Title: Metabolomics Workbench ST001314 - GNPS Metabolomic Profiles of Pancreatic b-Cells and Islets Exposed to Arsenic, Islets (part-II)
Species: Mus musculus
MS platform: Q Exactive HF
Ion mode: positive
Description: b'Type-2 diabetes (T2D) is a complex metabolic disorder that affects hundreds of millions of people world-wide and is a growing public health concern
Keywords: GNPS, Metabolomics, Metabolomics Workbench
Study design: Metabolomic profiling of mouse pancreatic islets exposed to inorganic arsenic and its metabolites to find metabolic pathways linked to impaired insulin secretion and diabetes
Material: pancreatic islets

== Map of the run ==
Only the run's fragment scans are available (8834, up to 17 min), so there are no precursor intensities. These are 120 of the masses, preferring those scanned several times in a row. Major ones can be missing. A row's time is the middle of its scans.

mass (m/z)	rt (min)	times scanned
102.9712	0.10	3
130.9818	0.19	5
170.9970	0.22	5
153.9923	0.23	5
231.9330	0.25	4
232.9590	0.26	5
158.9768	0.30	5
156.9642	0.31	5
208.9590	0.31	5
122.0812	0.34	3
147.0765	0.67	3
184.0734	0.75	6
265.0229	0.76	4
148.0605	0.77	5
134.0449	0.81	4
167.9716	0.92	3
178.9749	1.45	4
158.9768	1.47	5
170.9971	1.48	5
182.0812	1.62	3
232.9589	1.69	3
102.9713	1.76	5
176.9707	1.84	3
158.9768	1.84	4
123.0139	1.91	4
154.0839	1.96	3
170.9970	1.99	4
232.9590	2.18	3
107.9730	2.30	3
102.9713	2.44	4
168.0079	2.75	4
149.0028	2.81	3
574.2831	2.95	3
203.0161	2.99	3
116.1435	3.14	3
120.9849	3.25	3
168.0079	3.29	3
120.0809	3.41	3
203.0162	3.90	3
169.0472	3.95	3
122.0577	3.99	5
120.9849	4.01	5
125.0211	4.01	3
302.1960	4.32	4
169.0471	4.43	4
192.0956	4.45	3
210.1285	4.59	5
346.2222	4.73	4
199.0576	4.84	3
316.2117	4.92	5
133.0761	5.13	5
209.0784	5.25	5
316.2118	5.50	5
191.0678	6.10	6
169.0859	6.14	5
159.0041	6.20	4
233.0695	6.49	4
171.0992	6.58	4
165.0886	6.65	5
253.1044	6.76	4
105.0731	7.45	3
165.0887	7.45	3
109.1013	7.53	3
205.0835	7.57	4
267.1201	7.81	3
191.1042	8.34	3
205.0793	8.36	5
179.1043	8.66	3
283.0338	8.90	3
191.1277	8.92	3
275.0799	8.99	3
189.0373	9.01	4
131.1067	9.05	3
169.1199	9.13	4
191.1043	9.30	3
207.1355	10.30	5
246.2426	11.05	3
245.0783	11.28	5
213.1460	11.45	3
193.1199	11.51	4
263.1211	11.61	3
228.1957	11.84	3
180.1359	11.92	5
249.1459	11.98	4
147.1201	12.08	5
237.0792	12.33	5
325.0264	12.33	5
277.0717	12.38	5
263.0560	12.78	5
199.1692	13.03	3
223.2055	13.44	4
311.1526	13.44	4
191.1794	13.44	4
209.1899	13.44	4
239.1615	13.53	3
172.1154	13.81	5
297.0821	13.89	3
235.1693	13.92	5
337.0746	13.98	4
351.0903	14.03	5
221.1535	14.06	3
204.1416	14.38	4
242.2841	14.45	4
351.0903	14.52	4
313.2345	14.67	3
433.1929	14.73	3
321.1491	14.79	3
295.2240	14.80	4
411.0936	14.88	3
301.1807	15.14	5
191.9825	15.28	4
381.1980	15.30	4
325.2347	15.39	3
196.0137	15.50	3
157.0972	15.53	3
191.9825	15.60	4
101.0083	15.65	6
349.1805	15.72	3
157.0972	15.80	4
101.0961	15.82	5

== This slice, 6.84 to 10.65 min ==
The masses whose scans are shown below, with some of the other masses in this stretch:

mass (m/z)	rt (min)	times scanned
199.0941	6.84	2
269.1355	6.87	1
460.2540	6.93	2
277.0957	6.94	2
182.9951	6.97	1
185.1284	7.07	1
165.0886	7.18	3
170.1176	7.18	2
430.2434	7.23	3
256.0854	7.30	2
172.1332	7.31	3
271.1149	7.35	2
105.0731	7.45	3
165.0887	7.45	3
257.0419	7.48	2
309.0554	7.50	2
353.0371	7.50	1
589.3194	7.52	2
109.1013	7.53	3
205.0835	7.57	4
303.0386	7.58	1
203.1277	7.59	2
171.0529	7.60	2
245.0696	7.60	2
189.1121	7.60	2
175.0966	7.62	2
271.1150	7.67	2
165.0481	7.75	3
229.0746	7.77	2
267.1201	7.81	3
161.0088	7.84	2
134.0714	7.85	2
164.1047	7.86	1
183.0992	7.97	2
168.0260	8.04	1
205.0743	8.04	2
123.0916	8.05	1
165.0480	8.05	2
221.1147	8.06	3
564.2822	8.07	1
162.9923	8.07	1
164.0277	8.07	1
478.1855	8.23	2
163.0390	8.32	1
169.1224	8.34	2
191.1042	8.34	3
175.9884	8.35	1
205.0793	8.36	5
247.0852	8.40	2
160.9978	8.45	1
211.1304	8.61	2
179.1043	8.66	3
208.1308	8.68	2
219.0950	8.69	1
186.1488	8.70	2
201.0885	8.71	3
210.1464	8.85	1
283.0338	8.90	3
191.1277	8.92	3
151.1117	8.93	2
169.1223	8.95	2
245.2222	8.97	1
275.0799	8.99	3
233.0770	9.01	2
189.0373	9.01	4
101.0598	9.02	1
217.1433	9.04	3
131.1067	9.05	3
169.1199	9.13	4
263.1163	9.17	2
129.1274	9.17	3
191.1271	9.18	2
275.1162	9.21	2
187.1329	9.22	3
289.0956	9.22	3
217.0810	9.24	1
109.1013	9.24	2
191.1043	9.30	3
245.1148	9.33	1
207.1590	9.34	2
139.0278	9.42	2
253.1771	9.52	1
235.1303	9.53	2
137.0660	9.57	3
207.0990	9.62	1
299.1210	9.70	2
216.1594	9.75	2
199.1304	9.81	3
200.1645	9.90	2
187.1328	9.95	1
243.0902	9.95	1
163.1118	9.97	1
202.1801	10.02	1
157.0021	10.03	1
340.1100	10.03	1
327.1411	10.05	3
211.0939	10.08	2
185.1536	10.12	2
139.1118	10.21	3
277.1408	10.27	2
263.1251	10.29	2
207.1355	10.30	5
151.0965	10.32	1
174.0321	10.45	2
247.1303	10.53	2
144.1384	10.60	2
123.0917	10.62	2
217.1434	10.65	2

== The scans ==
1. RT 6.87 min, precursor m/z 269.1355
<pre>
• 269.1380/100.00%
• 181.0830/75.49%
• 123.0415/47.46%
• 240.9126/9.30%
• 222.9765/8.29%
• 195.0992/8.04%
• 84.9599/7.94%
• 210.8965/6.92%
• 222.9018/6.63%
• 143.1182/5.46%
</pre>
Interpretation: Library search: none. Formula: undetermined.

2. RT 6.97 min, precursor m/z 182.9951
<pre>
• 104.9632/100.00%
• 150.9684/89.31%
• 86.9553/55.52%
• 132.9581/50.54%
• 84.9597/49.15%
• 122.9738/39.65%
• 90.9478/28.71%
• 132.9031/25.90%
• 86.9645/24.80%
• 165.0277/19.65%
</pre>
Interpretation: Likely inorganic or metal-containing ion.

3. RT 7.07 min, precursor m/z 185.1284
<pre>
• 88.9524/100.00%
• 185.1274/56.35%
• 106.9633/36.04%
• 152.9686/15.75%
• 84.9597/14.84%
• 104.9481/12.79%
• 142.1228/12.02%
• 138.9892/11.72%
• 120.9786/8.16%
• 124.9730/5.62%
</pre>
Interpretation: Best ion formula, uncertain: C9H17N2O2+. The call may need more than this one scan. Much of the strong signal is not assigned to this ion.

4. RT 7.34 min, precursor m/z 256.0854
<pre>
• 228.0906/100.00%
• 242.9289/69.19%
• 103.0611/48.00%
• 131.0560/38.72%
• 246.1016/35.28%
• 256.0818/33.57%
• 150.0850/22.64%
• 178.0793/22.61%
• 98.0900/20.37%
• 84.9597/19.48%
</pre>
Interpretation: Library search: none. Formula: undetermined. Neutral losses: CO to 228.0906.

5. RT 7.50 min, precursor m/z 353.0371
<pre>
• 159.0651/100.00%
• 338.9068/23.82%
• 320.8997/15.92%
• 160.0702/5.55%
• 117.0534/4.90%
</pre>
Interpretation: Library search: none. Formula candidates: C13H13N4O4S2+, score 0.24.

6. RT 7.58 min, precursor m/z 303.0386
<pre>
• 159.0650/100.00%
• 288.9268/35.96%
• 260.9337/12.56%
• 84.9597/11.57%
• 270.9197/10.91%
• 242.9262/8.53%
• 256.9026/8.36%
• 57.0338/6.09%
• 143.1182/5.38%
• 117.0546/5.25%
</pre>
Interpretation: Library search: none. Formula: undetermined.

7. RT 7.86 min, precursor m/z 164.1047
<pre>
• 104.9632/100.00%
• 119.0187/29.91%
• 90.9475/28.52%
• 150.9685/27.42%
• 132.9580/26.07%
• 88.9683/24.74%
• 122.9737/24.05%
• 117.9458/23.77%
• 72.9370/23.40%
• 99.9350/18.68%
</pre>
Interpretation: The ion is C8H15NNaO+. This ion alone may not settle the call. Much of the strong signal is not assigned to this ion.

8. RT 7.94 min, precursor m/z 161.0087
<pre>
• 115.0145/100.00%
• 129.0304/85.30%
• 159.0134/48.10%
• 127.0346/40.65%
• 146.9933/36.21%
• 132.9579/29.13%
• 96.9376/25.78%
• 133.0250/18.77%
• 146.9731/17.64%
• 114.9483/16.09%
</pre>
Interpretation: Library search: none. Formula: undetermined.

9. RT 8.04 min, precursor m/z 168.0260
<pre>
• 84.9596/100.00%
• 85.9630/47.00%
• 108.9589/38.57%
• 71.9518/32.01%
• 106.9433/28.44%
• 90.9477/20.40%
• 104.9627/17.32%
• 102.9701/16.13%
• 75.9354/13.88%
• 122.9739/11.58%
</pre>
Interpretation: Likely inorganic or metal-containing ion.

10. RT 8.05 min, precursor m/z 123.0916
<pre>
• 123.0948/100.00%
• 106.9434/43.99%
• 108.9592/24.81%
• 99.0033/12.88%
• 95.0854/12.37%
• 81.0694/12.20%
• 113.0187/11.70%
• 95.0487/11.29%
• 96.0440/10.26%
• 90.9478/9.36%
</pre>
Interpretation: Best ion formula, uncertain: C7H11N2+. This ion alone may not settle the call.

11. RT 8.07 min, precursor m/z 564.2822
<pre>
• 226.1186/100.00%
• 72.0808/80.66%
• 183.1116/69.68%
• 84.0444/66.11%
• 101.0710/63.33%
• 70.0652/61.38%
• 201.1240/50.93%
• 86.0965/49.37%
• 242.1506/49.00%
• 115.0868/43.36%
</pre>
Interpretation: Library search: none. Formula: undetermined.

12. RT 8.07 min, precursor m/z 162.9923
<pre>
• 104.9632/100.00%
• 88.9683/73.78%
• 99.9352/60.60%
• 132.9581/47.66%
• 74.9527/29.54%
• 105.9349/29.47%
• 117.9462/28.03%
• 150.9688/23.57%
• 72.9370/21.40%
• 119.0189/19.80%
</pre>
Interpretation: Likely inorganic or metal-containing ion.

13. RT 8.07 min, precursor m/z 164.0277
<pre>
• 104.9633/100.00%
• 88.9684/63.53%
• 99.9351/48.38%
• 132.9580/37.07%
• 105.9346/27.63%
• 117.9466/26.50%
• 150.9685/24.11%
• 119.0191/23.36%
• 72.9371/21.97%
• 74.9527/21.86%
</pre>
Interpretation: Likely inorganic or metal-containing ion.

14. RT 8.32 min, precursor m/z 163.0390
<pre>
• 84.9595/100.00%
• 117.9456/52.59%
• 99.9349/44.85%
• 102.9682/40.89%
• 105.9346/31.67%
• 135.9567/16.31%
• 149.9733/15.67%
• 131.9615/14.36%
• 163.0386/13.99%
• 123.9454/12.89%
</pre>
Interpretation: Likely inorganic or metal-containing ion.

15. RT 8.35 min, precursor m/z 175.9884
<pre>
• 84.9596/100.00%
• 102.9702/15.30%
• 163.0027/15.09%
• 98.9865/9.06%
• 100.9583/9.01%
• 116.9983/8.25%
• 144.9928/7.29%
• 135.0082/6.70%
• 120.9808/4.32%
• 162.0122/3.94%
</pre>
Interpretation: Likely inorganic or metal-containing ion.

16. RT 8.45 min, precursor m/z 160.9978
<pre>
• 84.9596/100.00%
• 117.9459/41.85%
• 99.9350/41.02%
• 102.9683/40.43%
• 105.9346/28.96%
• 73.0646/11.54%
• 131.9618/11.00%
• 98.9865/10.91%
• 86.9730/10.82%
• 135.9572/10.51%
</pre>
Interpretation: Likely inorganic or metal-containing ion.

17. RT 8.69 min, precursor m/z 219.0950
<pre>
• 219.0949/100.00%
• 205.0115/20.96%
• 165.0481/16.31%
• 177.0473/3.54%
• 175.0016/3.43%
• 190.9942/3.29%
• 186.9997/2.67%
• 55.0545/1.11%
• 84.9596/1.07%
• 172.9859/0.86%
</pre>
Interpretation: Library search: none. Formula: undetermined. Neutral losses: C3H6 to 177.0473.

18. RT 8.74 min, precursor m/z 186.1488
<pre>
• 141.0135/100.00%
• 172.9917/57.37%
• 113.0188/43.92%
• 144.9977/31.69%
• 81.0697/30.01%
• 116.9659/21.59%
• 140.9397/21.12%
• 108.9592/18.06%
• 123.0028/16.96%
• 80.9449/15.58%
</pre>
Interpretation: Best ion formula, uncertain: C10H20NO2+. Much of the strong signal is not assigned to this ion.

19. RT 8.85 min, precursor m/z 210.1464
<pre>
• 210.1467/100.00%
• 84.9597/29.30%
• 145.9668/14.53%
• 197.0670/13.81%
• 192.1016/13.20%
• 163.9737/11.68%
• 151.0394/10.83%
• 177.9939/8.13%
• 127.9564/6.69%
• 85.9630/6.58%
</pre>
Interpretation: The ion is C10H21NNaO2+. This ion alone may not settle the call.

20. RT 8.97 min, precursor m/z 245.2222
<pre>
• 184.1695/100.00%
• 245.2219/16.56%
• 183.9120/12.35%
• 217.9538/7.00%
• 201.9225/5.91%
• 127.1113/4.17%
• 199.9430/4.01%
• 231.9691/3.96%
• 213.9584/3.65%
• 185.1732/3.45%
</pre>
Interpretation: C13H29N2O2+; most likely C13H28N2O2 as [M+H]+. No structure assigned.
Peaks:
127.1113 C8H15O+
184.1695 C11H22NO+
245.2219 C13H29N2O2+ (precursor)
Ranked candidates for C13H28N2O2 [M+H]+:
N,N-dimethyl-3-(octanoylamino)propan-1-amine oxide, CCCCCCCC(=O)NCCC[N+](C)(C)[O-] (0.27)
none of these (0.73)

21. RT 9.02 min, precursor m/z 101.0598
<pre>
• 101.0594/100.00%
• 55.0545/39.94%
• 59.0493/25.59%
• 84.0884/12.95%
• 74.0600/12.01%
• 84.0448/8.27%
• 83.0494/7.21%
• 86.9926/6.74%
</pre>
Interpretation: Tentatively 5-valerolactone, O=C1CCCCO1 or a related isomer (C5H8O2, [M+H]+).
Peaks:
55.0545 C4H7+
59.0493 C3H7O+
83.0494 C5H7O+
101.0594 C5H9O2+ (precursor)
Ranked candidates for C5H8O2 [M+H]+:
5-valerolactone, O=C1CCCCO1 (0.14)
Gamma-Valerolactone, CC1CCC(=O)O1 (0.06)
4-pentenoic acid, C=CCCC(=O)O (0.04)
none of these (0.76)

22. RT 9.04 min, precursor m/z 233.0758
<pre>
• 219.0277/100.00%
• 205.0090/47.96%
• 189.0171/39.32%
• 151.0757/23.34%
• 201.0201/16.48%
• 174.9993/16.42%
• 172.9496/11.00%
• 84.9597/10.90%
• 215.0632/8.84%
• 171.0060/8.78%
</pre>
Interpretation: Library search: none. Formula: undetermined.

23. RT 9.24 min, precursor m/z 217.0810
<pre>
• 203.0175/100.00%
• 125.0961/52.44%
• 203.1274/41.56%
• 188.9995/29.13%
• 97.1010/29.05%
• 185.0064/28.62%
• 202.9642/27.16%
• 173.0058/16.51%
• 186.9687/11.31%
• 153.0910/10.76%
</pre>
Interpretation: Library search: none. Formula: undetermined.

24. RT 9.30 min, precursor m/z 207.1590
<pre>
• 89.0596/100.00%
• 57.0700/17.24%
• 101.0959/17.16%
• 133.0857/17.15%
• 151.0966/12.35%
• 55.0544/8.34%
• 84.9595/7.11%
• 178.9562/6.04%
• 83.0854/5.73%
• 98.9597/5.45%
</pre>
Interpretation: [M+H]+ of C10H22O4, probably Triethylene glycol monobutyl ether, CCCCOCCOCCOCCO.
Peaks:
55.0544 C4H7+
57.0700 C4H9+
83.0854 C6H11+
89.0596 C4H9O2+
101.0959 C6H13O+
133.0857 C6H13O3+
151.0966 C6H15O4+
Ranked candidates for C10H22O4 [M+H]+:
Triethylene glycol monobutyl ether, CCCCOCCOCCOCCO (0.85)
none of these (0.15)

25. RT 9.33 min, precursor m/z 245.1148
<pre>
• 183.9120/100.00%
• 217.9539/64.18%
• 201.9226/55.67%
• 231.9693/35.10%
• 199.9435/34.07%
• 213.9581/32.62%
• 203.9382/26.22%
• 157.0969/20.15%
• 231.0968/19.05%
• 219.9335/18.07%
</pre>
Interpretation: Comes out with scan 24, and the two masses fit one molecule, C10H22O4, as [M+H]+ there and [M+K]+ here. The ion is then C10H22KO4+.

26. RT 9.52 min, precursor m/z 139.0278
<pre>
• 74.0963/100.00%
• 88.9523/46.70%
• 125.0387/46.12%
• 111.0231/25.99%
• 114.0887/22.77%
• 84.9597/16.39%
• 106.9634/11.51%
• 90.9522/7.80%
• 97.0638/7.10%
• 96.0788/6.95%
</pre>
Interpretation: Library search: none. Formula: undetermined.

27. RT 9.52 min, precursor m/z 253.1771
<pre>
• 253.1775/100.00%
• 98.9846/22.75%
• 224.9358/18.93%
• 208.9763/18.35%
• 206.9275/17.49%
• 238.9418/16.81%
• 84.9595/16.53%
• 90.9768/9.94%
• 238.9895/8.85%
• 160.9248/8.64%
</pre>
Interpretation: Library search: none. Formula: undetermined.

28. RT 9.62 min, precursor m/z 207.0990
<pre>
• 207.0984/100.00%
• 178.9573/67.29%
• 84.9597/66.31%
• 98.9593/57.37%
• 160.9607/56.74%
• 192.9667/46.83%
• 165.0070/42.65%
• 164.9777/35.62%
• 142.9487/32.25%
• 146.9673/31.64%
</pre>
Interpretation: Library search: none. Formula: undetermined.

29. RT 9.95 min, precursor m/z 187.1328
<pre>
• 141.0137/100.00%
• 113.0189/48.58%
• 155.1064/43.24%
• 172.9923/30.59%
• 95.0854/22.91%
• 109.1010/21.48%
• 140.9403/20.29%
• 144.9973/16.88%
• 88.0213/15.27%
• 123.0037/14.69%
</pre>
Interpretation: C10H19O3+; most likely C10H18O3 as [M+H]+. No structure assigned. Much of the strong signal is not assigned to this ion.

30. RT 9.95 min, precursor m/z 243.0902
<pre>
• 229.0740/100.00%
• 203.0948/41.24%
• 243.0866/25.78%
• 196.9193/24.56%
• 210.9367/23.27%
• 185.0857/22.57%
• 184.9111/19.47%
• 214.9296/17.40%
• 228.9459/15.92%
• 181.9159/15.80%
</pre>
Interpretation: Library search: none. Formula: undetermined.

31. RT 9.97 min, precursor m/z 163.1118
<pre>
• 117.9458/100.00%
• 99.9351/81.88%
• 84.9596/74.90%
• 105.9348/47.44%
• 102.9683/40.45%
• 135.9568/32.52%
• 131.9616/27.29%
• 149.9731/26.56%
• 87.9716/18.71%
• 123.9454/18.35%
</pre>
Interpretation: Likely inorganic or metal-containing ion.

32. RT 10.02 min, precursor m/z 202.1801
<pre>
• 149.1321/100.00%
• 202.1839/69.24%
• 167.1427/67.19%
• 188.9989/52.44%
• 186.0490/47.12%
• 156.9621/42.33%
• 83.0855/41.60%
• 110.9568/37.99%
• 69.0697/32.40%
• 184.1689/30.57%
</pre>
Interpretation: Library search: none. Formula: undetermined. Neutral losses: H2O to 184.1689, H2O + NH3 to 167.1427.

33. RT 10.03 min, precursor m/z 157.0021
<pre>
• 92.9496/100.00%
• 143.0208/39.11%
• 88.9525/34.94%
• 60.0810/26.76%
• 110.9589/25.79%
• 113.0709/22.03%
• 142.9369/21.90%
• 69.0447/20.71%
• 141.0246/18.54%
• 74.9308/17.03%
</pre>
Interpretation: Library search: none. Formula: undetermined.

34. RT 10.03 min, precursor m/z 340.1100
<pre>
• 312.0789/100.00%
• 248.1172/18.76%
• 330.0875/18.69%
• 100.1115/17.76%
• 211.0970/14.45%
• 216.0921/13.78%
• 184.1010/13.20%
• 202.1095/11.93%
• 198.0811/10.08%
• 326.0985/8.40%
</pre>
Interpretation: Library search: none. Formula: undetermined. Neutral losses: C2H4 to 312.0789.

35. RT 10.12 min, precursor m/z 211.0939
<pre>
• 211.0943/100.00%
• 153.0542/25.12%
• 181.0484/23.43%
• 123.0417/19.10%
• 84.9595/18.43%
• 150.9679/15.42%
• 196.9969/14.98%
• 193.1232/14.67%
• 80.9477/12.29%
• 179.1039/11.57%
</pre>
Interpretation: Best ion formula, uncertain: C9H16NaO4+. The call may need more than this one scan.

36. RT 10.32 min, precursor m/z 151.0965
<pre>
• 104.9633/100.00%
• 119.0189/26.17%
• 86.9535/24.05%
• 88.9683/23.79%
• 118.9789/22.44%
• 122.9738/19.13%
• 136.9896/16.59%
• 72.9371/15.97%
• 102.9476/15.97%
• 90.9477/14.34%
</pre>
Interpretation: Likely inorganic or metal-containing ion.

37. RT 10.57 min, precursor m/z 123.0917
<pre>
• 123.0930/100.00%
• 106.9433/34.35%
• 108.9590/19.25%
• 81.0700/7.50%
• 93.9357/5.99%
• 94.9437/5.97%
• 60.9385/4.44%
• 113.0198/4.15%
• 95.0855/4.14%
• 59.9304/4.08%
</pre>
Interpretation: Best ion formula, uncertain: C7H11N2+. The call may need more than this one scan.

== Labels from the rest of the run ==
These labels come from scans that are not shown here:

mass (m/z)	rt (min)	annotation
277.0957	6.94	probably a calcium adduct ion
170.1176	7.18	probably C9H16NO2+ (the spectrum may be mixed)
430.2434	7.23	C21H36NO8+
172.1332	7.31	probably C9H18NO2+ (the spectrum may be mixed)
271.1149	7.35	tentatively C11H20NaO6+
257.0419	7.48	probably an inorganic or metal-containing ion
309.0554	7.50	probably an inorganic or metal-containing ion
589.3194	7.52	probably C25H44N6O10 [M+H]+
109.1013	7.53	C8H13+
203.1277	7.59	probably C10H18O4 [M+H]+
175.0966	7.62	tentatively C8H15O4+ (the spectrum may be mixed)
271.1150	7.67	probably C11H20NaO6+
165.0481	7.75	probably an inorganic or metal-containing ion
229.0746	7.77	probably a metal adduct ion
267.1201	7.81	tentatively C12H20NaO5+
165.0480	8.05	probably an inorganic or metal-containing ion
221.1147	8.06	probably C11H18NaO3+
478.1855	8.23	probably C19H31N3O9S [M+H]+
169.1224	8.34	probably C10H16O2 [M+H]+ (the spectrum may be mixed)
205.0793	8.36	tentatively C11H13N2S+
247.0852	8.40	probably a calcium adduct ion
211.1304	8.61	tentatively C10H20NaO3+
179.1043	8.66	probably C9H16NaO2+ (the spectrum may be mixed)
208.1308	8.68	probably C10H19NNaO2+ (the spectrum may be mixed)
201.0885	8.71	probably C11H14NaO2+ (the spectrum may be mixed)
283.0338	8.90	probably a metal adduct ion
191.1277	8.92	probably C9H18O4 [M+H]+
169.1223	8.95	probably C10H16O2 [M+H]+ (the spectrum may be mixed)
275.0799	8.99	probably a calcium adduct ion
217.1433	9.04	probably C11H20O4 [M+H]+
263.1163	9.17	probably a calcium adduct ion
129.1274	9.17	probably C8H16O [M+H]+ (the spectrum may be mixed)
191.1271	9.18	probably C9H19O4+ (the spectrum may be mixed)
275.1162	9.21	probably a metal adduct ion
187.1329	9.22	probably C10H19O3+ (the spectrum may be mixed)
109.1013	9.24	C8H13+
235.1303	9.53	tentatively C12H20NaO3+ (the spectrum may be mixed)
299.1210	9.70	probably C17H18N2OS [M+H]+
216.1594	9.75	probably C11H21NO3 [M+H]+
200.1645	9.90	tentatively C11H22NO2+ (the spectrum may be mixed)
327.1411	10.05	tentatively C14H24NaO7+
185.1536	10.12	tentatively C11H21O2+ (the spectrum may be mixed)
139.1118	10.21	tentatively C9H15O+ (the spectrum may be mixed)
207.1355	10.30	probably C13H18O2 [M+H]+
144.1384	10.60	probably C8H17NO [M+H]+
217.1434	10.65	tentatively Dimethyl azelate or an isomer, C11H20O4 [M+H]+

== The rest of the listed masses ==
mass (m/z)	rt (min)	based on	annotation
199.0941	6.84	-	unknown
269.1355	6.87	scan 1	unknown
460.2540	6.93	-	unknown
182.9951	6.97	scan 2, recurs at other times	probably an inorganic or metal-containing ion (perhaps background, or a peak's tail)
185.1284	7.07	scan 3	tentatively C9H17N2O2+ (the spectrum may be mixed)
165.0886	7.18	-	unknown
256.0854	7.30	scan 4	unknown
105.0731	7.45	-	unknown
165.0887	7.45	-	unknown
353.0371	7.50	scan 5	unknown
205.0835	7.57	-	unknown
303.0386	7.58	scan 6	unknown
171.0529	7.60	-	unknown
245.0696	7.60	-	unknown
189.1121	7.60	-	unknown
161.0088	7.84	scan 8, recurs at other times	unknown (perhaps background, or a peak's tail)
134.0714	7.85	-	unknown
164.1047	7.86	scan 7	probably C8H15NNaO+ (the spectrum may be mixed)
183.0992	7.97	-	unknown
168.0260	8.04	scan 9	probably an inorganic or metal-containing ion
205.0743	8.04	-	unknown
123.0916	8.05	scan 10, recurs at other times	tentatively C7H11N2+ (perhaps background, or a peak's tail)
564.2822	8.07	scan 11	unknown
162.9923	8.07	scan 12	probably an inorganic or metal-containing ion
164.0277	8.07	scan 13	probably an inorganic or metal-containing ion
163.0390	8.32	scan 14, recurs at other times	probably an inorganic or metal-containing ion (perhaps background, or a peak's tail)
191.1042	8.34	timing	probably [M+Na]+ of the molecule that gives 169.1224 (C10H16O2)
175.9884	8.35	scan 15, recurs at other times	probably an inorganic or metal-containing ion (perhaps background, or a peak's tail)
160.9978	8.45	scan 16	probably an inorganic or metal-containing ion
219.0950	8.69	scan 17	unknown
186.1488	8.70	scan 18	tentatively C10H20NO2+ (the spectrum may be mixed)
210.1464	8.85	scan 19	probably C10H21NNaO2+
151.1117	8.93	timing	probably [M+H-H2O]+ of the molecule that gives 169.1223 (C10H16O2)
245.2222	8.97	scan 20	probably C13H28N2O2 [M+H]+
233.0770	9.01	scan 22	unknown
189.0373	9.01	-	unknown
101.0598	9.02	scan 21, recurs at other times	tentatively 5-valerolactone or an isomer, C5H8O2 [M+H]+ (perhaps background, or a peak's tail)
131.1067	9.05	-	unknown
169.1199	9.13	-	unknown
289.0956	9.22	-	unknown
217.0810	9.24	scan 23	unknown
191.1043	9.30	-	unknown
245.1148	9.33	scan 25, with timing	probably [M+K]+ of the molecule that gives 207.1590 (likely Triethylene glycol monobutyl ether), usually a lab contaminant
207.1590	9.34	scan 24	likely Triethylene glycol monobutyl ether, C10H22O4 [M+H]+, usually a lab contaminant
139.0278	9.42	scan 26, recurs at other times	unknown (perhaps background, or a peak's tail)
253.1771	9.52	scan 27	unknown
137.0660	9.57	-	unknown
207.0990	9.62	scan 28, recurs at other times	unknown (perhaps background, or a peak's tail)
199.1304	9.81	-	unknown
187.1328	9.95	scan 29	probably C10H18O3 [M+H]+ (the spectrum may be mixed)
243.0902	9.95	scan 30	unknown
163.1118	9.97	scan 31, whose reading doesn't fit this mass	unknown
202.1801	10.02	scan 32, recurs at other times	unknown (perhaps background, or a peak's tail)
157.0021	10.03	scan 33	unknown
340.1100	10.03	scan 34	unknown
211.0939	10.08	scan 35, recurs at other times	tentatively C9H16NaO4+ (perhaps background, or a peak's tail)
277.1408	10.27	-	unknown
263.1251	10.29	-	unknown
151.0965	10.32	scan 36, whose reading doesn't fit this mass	unknown
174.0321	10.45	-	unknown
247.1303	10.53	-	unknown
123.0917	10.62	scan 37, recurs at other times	tentatively C7H11N2+ (perhaps background, or a peak's tail)

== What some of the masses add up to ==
- At 8.34 min, 2 masses probably come from one molecule, C10H16O2: 169.1224 [M+H]+ and 191.1042 [M+Na]+.
- At 8.95 min, 2 masses probably come from one molecule, C10H16O2: 169.1223 [M+H]+ and 151.1117 [M+H-H2O]+.
- At 9.34 min, 2 masses probably come from one molecule, likely Triethylene glycol monobutyl ether (C10H22O4), usually a lab contaminant: 207.1590 [M+H]+ and 245.1148 [M+K]+.